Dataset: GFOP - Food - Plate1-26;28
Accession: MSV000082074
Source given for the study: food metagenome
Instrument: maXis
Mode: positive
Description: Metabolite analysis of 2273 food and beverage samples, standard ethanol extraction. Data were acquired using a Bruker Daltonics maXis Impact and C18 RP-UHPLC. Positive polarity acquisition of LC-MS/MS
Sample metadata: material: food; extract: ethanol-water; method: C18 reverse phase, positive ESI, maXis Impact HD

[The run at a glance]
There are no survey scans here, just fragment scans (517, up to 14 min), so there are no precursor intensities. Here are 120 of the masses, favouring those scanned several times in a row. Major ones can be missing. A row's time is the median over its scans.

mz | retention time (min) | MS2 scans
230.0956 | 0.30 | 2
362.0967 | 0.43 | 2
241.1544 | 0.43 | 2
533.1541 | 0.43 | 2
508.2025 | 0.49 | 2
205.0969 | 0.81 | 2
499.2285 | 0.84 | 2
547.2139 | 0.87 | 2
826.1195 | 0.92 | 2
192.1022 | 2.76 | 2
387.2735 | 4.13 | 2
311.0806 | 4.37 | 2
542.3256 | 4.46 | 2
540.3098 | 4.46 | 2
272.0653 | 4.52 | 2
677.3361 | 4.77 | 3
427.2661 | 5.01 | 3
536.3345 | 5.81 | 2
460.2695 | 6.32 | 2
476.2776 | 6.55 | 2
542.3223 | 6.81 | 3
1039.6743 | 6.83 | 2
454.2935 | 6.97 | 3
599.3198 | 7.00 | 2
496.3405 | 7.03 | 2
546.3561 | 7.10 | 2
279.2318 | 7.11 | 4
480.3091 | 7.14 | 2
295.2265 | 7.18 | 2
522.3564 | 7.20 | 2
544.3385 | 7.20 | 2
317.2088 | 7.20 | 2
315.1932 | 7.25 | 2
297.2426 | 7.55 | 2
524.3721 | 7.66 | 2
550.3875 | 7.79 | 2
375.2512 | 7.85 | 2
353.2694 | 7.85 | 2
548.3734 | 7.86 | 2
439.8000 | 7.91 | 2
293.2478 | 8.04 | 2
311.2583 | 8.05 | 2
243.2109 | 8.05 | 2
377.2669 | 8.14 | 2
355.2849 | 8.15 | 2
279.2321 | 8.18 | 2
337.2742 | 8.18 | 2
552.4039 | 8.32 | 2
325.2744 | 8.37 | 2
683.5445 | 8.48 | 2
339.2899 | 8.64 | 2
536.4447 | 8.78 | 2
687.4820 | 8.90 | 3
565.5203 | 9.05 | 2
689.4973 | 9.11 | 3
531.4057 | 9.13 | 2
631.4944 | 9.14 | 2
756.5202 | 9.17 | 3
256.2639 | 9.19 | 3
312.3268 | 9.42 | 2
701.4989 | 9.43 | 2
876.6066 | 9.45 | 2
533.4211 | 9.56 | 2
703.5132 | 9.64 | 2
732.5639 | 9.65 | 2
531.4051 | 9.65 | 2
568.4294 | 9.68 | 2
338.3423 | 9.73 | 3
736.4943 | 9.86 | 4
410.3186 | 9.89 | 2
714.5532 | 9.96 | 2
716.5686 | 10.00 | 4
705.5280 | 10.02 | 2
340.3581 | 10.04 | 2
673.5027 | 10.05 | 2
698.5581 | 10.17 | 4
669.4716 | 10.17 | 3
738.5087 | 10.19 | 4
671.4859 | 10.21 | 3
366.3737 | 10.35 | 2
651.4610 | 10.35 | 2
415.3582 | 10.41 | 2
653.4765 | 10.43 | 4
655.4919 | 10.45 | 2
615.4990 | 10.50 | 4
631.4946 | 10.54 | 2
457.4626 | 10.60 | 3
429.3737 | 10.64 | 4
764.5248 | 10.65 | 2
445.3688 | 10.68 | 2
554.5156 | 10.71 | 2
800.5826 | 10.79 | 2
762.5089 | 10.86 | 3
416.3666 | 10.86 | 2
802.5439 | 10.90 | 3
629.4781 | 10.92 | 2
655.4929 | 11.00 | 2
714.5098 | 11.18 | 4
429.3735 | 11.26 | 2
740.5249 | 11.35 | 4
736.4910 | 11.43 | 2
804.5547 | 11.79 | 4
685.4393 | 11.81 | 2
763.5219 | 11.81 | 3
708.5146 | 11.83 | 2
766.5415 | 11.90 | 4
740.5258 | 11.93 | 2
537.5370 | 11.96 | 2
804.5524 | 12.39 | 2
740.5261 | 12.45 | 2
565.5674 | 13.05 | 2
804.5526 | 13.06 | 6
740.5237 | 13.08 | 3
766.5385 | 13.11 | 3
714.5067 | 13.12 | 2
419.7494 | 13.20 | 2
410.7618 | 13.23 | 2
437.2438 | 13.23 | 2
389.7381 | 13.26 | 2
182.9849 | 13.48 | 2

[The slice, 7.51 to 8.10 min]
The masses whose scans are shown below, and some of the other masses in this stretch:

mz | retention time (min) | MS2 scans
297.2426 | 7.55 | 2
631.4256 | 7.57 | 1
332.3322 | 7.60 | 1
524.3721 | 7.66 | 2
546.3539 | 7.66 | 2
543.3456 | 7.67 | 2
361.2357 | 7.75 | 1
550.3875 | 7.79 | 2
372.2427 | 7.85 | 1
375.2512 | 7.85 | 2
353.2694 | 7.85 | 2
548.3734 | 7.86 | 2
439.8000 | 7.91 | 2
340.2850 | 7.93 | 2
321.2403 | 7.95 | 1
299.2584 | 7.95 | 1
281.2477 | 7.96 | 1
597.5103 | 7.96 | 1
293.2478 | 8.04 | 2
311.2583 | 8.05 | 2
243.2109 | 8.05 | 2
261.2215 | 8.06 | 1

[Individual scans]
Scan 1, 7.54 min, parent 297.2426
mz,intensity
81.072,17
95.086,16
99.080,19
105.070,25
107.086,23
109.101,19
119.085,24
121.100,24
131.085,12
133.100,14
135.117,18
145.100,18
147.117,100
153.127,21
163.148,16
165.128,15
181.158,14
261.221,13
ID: Ion C18H33O3+, likely [M+H]+ of C18H32O3; structure open. Confidence 0.80.
Peak formulas, by exact mass:
95.086 = C7H11+
99.080 = C6H11O+ (C12H22O2 lost)
105.070 = C8H9+
107.086 = C8H11+ (C10H22O3 lost)
109.101 = C8H13+ (C10H20O3 lost)
119.085 = C9H11+
131.085 = C10H11+
135.117 = C10H15+ (C8H18O3 lost)
145.100 = C11H13+
147.117 = C11H15+
153.127 = C10H17O+ (C8H16O2 lost)
163.148 = C12H19+ (C6H14O3 lost)
165.128 = C11H17O+ (C7H16O2 lost)
181.158 = C12H21O+ (C6H12O2 lost)
261.221 = C18H29O+ (2 H2O lost)

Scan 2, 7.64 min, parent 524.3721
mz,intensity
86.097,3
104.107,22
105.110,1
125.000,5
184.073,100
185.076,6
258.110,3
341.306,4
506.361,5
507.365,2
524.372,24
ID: Level 3: LPC 18:0 | C26H54NO7P | [M+H]+.
Peak formulas, by exact mass:
104.107 = C5H14NO+
125.000 = C2H6O4P+
184.073 = C5H15NO4P+
341.306 = C21H41O3+ (C5H14NO4P lost)
506.361 = C26H53NO6P+ (H2O lost)
524.372 = precursor

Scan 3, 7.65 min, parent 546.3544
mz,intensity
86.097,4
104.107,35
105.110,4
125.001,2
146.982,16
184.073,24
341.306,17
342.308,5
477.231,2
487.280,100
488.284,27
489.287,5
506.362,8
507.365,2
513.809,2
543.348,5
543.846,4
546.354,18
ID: Comes out with scan 2, and the two masses fit one molecule, C26H54NO7P, as [M+H]+ there and [M+Na]+ here. Level 3: C26H54NO7P | [M+Na]+ | LPC 18:0 or isomer. Belongs to lysophosphatidylcholine.
Peak formulas, by exact mass:
86.097 = C5H12N+
104.107 = C5H14NO+
146.982 = C2H5NaO4P+
341.306 = C21H41O3+
487.280 = C23H45NaO7P+ (C3H9N lost)
546.354 = precursor

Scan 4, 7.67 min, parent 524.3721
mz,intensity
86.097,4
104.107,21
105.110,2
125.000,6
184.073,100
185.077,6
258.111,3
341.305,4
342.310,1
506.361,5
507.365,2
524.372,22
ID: lysophosphatidylcholine; LPC 18:0; C26H54NO7P; [M+H]+. The spectrum gives chain length, not branching or attachment site.
Peak formulas, by exact mass:
104.107 = C5H14NO+
125.000 = C2H6O4P+
184.073 = C5H15NO4P+
341.305 = C21H41O3+ (C5H14NO4P lost)
506.361 = C26H53NO6P+ (H2O lost)
524.372 = precursor

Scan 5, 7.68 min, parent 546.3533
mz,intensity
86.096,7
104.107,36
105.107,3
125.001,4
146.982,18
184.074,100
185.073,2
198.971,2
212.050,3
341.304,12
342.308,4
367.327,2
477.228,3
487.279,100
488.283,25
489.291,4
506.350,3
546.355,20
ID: Comes out with scan 2, and the two masses fit one molecule, C26H54NO7P, as [M+H]+ there and [M+Na]+ here. The ion is then C26H54NNaO7P+.
Peak formulas, by exact mass:
86.096 = C5H12N+
104.107 = C5H14NO+
146.982 = C2H5NaO4P+
341.304 = C21H41O3+
487.279 = C23H45NaO7P+ (C3H9N lost)
546.355 = precursor

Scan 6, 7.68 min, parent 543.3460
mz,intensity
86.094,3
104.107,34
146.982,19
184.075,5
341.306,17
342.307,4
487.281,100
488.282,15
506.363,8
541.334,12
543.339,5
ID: Mass differences fit C4H8 to 487.281. Small ions: 104.107 C5H14NO+. No confident formula. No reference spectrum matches.

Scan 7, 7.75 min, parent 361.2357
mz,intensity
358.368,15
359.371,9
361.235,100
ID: Best ion formula, uncertain: C20H34NaO4+. Another ion of the same compound would help confirm this.

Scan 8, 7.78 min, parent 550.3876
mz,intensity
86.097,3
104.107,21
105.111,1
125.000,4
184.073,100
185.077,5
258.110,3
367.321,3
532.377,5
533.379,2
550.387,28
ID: [M+H]+ of LPC 20:1, C28H56NO7P (rule-based lipid annotation). The chain is known only by its carbons and double bonds.
Peak formulas, by exact mass:
104.107 = C5H14NO+
184.073 = C5H15NO4P+
532.377 = C28H55NO6P+ (H2O lost)
550.387 = precursor

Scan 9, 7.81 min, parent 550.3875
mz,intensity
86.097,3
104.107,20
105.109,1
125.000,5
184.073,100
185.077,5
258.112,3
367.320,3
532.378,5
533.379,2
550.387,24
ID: lysophosphatidylcholine; LPC 20:1; C28H56NO7P; [M+H]+.
Peak formulas, by exact mass:
104.107 = C5H14NO+
125.000 = C2H6O4P+
184.073 = C5H15NO4P+
532.378 = C28H55NO6P+ (H2O lost)
550.387 = precursor

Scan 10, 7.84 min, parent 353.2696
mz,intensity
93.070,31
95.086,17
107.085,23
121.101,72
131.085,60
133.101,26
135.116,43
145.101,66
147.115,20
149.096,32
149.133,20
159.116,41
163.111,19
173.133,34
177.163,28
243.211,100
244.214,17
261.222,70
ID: Ion C21H37O4+, likely [M+H]+ of C21H36O4; structure open. Confidence 0.99.
Peak formulas, by exact mass:
93.070 = C7H9+
95.086 = C7H11+
107.085 = C8H11+
121.101 = C9H13+
131.085 = C10H11+
133.101 = C10H13+
135.116 = C10H15+
145.101 = C11H13+
149.096 = C10H13O+
149.133 = C11H17+
159.116 = C12H15+
163.111 = C11H15O+ (C10H22O3 lost)
173.133 = C13H17+
177.163 = C13H21+ (C8H16O4 lost)
243.211 = C18H27+
261.222 = C18H29O+ (C3H8O3 lost)

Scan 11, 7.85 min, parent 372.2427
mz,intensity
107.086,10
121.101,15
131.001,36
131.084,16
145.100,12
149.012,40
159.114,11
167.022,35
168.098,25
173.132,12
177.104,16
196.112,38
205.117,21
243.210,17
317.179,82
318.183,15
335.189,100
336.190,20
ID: Small ions: 173.132 C13H17+, 121.101 C9H13+. No confident formula. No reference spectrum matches.

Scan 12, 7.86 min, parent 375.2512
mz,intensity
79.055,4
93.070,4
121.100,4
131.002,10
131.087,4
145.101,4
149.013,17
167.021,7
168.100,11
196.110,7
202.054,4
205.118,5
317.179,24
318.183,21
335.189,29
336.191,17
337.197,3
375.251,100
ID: Appears at about the same time as scan 10, and the two masses fit one molecule, C21H36O4, as [M+H]+ there and [M+Na]+ here. That would make the ion C21H36NaO4+.

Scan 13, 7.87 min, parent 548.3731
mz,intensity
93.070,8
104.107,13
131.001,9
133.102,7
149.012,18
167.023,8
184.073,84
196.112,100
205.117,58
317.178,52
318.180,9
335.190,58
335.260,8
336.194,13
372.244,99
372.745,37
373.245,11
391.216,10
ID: [M+H]+ of LPC 20:2, C28H54NO7P (rule-based lipid annotation).
Peak formulas, by exact mass:
93.070 = C7H9+
104.107 = C5H14NO+
184.073 = C5H15NO4P+
196.112 = C14H14N+

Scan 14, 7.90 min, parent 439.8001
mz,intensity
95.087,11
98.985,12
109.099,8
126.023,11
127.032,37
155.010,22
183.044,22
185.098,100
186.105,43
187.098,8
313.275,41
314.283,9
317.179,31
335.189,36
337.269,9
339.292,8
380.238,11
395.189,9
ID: No confident formula. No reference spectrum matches.

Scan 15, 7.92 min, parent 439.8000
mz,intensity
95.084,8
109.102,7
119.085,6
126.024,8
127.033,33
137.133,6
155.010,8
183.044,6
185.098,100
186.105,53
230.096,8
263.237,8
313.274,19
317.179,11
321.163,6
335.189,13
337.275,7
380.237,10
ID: Small ions: 137.133 C10H17+, 119.085 C9H11+, 109.102 C8H13+. No confident formula. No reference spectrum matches.

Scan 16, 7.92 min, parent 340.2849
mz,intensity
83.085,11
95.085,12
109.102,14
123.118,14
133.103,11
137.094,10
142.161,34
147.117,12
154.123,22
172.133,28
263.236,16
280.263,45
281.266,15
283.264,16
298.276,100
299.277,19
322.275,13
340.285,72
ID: Ion formula C20H38NO3+; adduct and structure open. This scan alone may not settle the call.

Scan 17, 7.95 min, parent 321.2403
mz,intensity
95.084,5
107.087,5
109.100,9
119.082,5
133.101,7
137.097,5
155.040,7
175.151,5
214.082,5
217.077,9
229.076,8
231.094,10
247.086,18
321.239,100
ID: Small ions: 119.082 C4H11N2O2+. No confident formula. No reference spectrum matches.

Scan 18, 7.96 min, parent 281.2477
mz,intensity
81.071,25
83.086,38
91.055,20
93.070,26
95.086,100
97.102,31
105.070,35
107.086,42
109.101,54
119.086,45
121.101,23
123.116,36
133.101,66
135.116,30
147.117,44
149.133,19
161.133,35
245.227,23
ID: Ion formula C18H33O2+; adduct and structure open. Confidence 1.00. Likely class: Fatty Acyls.
Peak formulas, by exact mass:
83.086 = C6H11+ (C12H22O2 lost)
91.055 = C7H7+
93.070 = C7H9+ (C11H24O2 lost)
95.086 = C7H11+ (C11H22O2 lost)
97.102 = C7H13+ (C11H20O2 lost)
105.070 = C8H9+
107.086 = C8H11+ (C10H22O2 lost)
109.101 = C8H13+ (C10H20O2 lost)
119.086 = C9H11+
121.101 = C9H13+ (C9H20O2 lost)
123.116 = C9H15+ (C9H18O2 lost)
133.101 = C10H13+
135.116 = C10H15+ (C8H18O2 lost)
147.117 = C11H15+
149.133 = C11H17+ (C7H16O2 lost)
245.227 = C18H29+ (2 H2O lost)

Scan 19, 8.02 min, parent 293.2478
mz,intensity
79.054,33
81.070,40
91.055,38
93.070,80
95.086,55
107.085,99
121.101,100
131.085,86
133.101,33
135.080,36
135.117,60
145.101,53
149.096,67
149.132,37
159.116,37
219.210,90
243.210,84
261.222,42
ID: Ion formula C19H33O2+; adduct and structure open. Confidence 1.00.
Peak formulas, by exact mass:
79.054 = C6H7+
81.070 = C6H9+
91.055 = C7H7+
93.070 = C7H9+
95.086 = C7H11+ (C12H22O2 lost)
107.085 = C8H11+ (C11H22O2 lost)
121.101 = C9H13+ (C10H20O2 lost)
131.085 = C10H11+
133.101 = C10H13+ (C9H20O2 lost)
135.080 = C9H11O+ (C10H22O lost)
135.117 = C10H15+ (C9H18O2 lost)
145.101 = C11H13+
149.096 = C10H13O+ (C9H20O lost)
149.132 = C11H17+ (C8H16O2 lost)
159.116 = C12H15+
219.210 = C16H27+ (C3H6O2 lost)
243.210 = C18H27+

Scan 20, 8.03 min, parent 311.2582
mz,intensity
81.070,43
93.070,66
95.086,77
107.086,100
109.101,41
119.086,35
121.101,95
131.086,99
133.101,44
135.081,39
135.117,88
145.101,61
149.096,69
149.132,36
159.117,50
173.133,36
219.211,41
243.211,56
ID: Ion C19H35O3+, likely [M+H]+ of C19H34O3; structure open. Confidence 0.82.
Peak formulas, by exact mass:
81.070 = C6H9+
93.070 = C7H9+
95.086 = C7H11+
107.086 = C8H11+
109.101 = C8H13+
119.086 = C9H11+
121.101 = C9H13+ (C10H22O3 lost)
131.086 = C10H11+
133.101 = C10H13+
135.081 = C9H11O+
135.117 = C10H15+ (C9H20O3 lost)
145.101 = C11H13+
149.096 = C10H13O+
149.132 = C11H17+ (C8H18O3 lost)
159.117 = C12H15+
219.211 = C16H27+ (C3H8O3 lost)
243.211 = C18H27+

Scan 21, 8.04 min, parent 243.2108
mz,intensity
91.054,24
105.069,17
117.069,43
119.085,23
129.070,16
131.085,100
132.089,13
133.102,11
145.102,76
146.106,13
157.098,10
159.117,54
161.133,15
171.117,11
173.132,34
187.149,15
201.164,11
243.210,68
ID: Ion formula C18H27+; adduct and structure open. Confidence 1.00.
Peak formulas, by exact mass:
91.054 = C7H7+ (C11H20 lost)
105.069 = C8H9+ (C10H18 lost)
117.069 = C9H9+ (C9H18 lost)
119.085 = C9H11+ (C9H16 lost)
129.070 = C10H9+ (C8H18 lost)
131.085 = C10H11+ (C8H16 lost)
133.102 = C10H13+ (C8H14 lost)
145.102 = C11H13+ (C7H14 lost)
159.117 = C12H15+ (C6H12 lost)
161.133 = C12H17+ (C6H10 lost)
171.117 = C13H15+ (C5H12 lost)
173.132 = C13H17+ (C5H10 lost)
187.149 = C14H19+ (C4H8 lost)
201.164 = C15H21+ (C3H6 lost)
243.210 = precursor
Candidates for C18H28O [M+H-H2O]+, with the chance of each:
4% CCC=CCC=CCC=CC=CC(O)CC=CCC (in silico)
3% CCC=CCC=CC=CC(O)CC=CCC=CCC (in silico)
3% CCC=CCC=CCC=CCC=CC=CC(O)CC (in silico)
90% other

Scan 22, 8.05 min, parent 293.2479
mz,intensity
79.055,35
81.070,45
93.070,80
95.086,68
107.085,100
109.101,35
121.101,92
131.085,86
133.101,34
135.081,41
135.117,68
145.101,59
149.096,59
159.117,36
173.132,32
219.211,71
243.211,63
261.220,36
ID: Comes out with scan 20, and the two masses fit one molecule, C19H34O3, as [M+H]+ there and [M+H-H2O]+ here. That would make the ion C19H33O2+.
Peak formulas, by exact mass:
79.055 = C6H7+
81.070 = C6H9+
93.070 = C7H9+
95.086 = C7H11+ (C12H22O2 lost)
107.085 = C8H11+ (C11H22O2 lost)
109.101 = C8H13+ (C11H20O2 lost)
121.101 = C9H13+ (C10H20O2 lost)
131.085 = C10H11+
133.101 = C10H13+ (C9H20O2 lost)
135.081 = C9H11O+ (C10H22O lost)
135.117 = C10H15+ (C9H18O2 lost)
145.101 = C11H13+
149.096 = C10H13O+ (C9H20O lost)
159.117 = C12H15+
219.211 = C16H27+ (C3H6O2 lost)
243.211 = C18H27+
261.220 = C18H29O+ (CH4O lost)

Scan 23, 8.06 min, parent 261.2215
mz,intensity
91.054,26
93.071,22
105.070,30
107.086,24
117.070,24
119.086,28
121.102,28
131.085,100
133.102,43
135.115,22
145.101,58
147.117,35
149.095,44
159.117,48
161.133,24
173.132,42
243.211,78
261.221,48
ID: Ion formula C18H29O+; adduct and structure open. Confidence 1.00. Likely class: Fatty Acyls.
Peak formulas, by exact mass:
91.054 = C7H7+ (C11H22O lost)
93.071 = C7H9+ (C11H20O lost)
105.070 = C8H9+ (C10H20O lost)
107.086 = C8H11+ (C10H18O lost)
117.070 = C9H9+ (C9H20O lost)
119.086 = C9H11+ (C9H18O lost)
121.102 = C9H13+ (C9H16O lost)
131.085 = C10H11+ (C8H18O lost)
133.102 = C10H13+ (C8H16O lost)
145.101 = C11H13+ (C7H16O lost)
147.117 = C11H15+ (C7H14O lost)
149.095 = C10H13O+ (C8H16 lost)
159.117 = C12H15+ (C6H14O lost)
161.133 = C12H17+ (C6H12O lost)
173.132 = C13H17+ (C5H12O lost)
243.211 = C18H27+ (H2O lost)
261.221 = precursor

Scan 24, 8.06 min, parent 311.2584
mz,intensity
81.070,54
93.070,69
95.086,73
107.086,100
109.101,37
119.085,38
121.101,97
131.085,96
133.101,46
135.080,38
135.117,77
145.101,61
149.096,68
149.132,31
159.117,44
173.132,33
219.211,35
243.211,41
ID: Ion C19H35O3+, likely [M+H]+ of C19H34O3; structure open. Confidence 0.82.
Peak formulas, by exact mass:
81.070 = C6H9+
93.070 = C7H9+
95.086 = C7H11+
107.086 = C8H11+
109.101 = C8H13+
119.085 = C9H11+
121.101 = C9H13+ (C10H22O3 lost)
131.085 = C10H11+
133.101 = C10H13+
135.080 = C9H11O+
135.117 = C10H15+ (C9H20O3 lost)
145.101 = C11H13+
149.096 = C10H13O+
149.132 = C11H17+ (C8H18O3 lost)
159.117 = C12H15+
219.211 = C16H27+ (C3H8O3 lost)
243.211 = C18H27+

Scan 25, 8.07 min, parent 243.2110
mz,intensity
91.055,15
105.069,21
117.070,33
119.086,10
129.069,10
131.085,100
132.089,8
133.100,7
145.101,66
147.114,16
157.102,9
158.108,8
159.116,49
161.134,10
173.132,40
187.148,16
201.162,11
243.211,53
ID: Ion formula C18H27+; adduct and structure open. Confidence 1.00.
Peak formulas, by exact mass:
91.055 = C7H7+ (C11H20 lost)
105.069 = C8H9+ (C10H18 lost)
117.070 = C9H9+ (C9H18 lost)
119.086 = C9H11+ (C9H16 lost)
131.085 = C10H11+ (C8H16 lost)
145.101 = C11H13+ (C7H14 lost)
159.116 = C12H15+ (C6H12 lost)
173.132 = C13H17+ (C5H10 lost)
187.148 = C14H19+ (C4H8 lost)
243.211 = precursor
Candidates for C18H28O [M+H-H2O]+, with the chance of each:
4% CCC=CCC=CCC=CC=CC(O)CC=CCC (in silico)
3% CCC=CCC=CC=CC(O)CC=CCC=CCC (in silico)
3% CCC=CCC=CCC=CCC=CC=CC(O)CC (in silico)
90% other

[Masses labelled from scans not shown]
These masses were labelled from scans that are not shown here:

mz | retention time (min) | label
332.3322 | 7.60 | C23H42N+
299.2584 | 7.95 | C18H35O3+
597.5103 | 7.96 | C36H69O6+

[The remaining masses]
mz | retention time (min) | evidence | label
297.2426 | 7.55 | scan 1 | probably C18H32O3 [M+H]+
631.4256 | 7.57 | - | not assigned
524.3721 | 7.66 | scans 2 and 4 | LPC 18:0, C26H54NO7P [M+H]+
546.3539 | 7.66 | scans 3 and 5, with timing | probably [M+Na]+ of the molecule that gives 524.3721 (LPC 18:0)
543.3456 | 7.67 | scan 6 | not assigned
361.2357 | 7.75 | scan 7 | tentatively C20H34NaO4+
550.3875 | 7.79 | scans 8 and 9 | LPC 20:1, C28H56NO7P [M+H]+
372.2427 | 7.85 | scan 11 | not assigned
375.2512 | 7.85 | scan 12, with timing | probably [M+Na]+ of the molecule that gives 353.2694 (C21H36O4)
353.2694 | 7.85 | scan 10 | probably C21H36O4 [M+H]+
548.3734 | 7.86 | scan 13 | LPC 20:2, C28H54NO7P [M+H]+
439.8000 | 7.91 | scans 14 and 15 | not assigned
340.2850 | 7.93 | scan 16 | probably C20H38NO3+
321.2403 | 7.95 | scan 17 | not assigned
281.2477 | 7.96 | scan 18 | C18H33O2+
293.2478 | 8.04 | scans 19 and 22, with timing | probably [M+H-H2O]+ of the molecule that gives 311.2583 (C19H34O3)
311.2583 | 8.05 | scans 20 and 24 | probably C19H34O3 [M+H]+
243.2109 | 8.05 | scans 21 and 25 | C18H27+
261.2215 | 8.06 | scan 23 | C18H29O+

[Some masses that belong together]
- At 7.66 min, 2 masses probably come from one molecule, LPC 18:0 (C26H54NO7P): 524.3721 [M+H]+ and 546.3539 [M+Na]+.
- At 7.85 min, 2 masses probably come from one molecule, C21H36O4: 353.2694 [M+H]+ and 375.2512 [M+Na]+.
- At 8.05 min, 2 masses probably come from one molecule, C19H34O3: 311.2583 [M+H]+ and 293.2478 [M+H-H2O]+.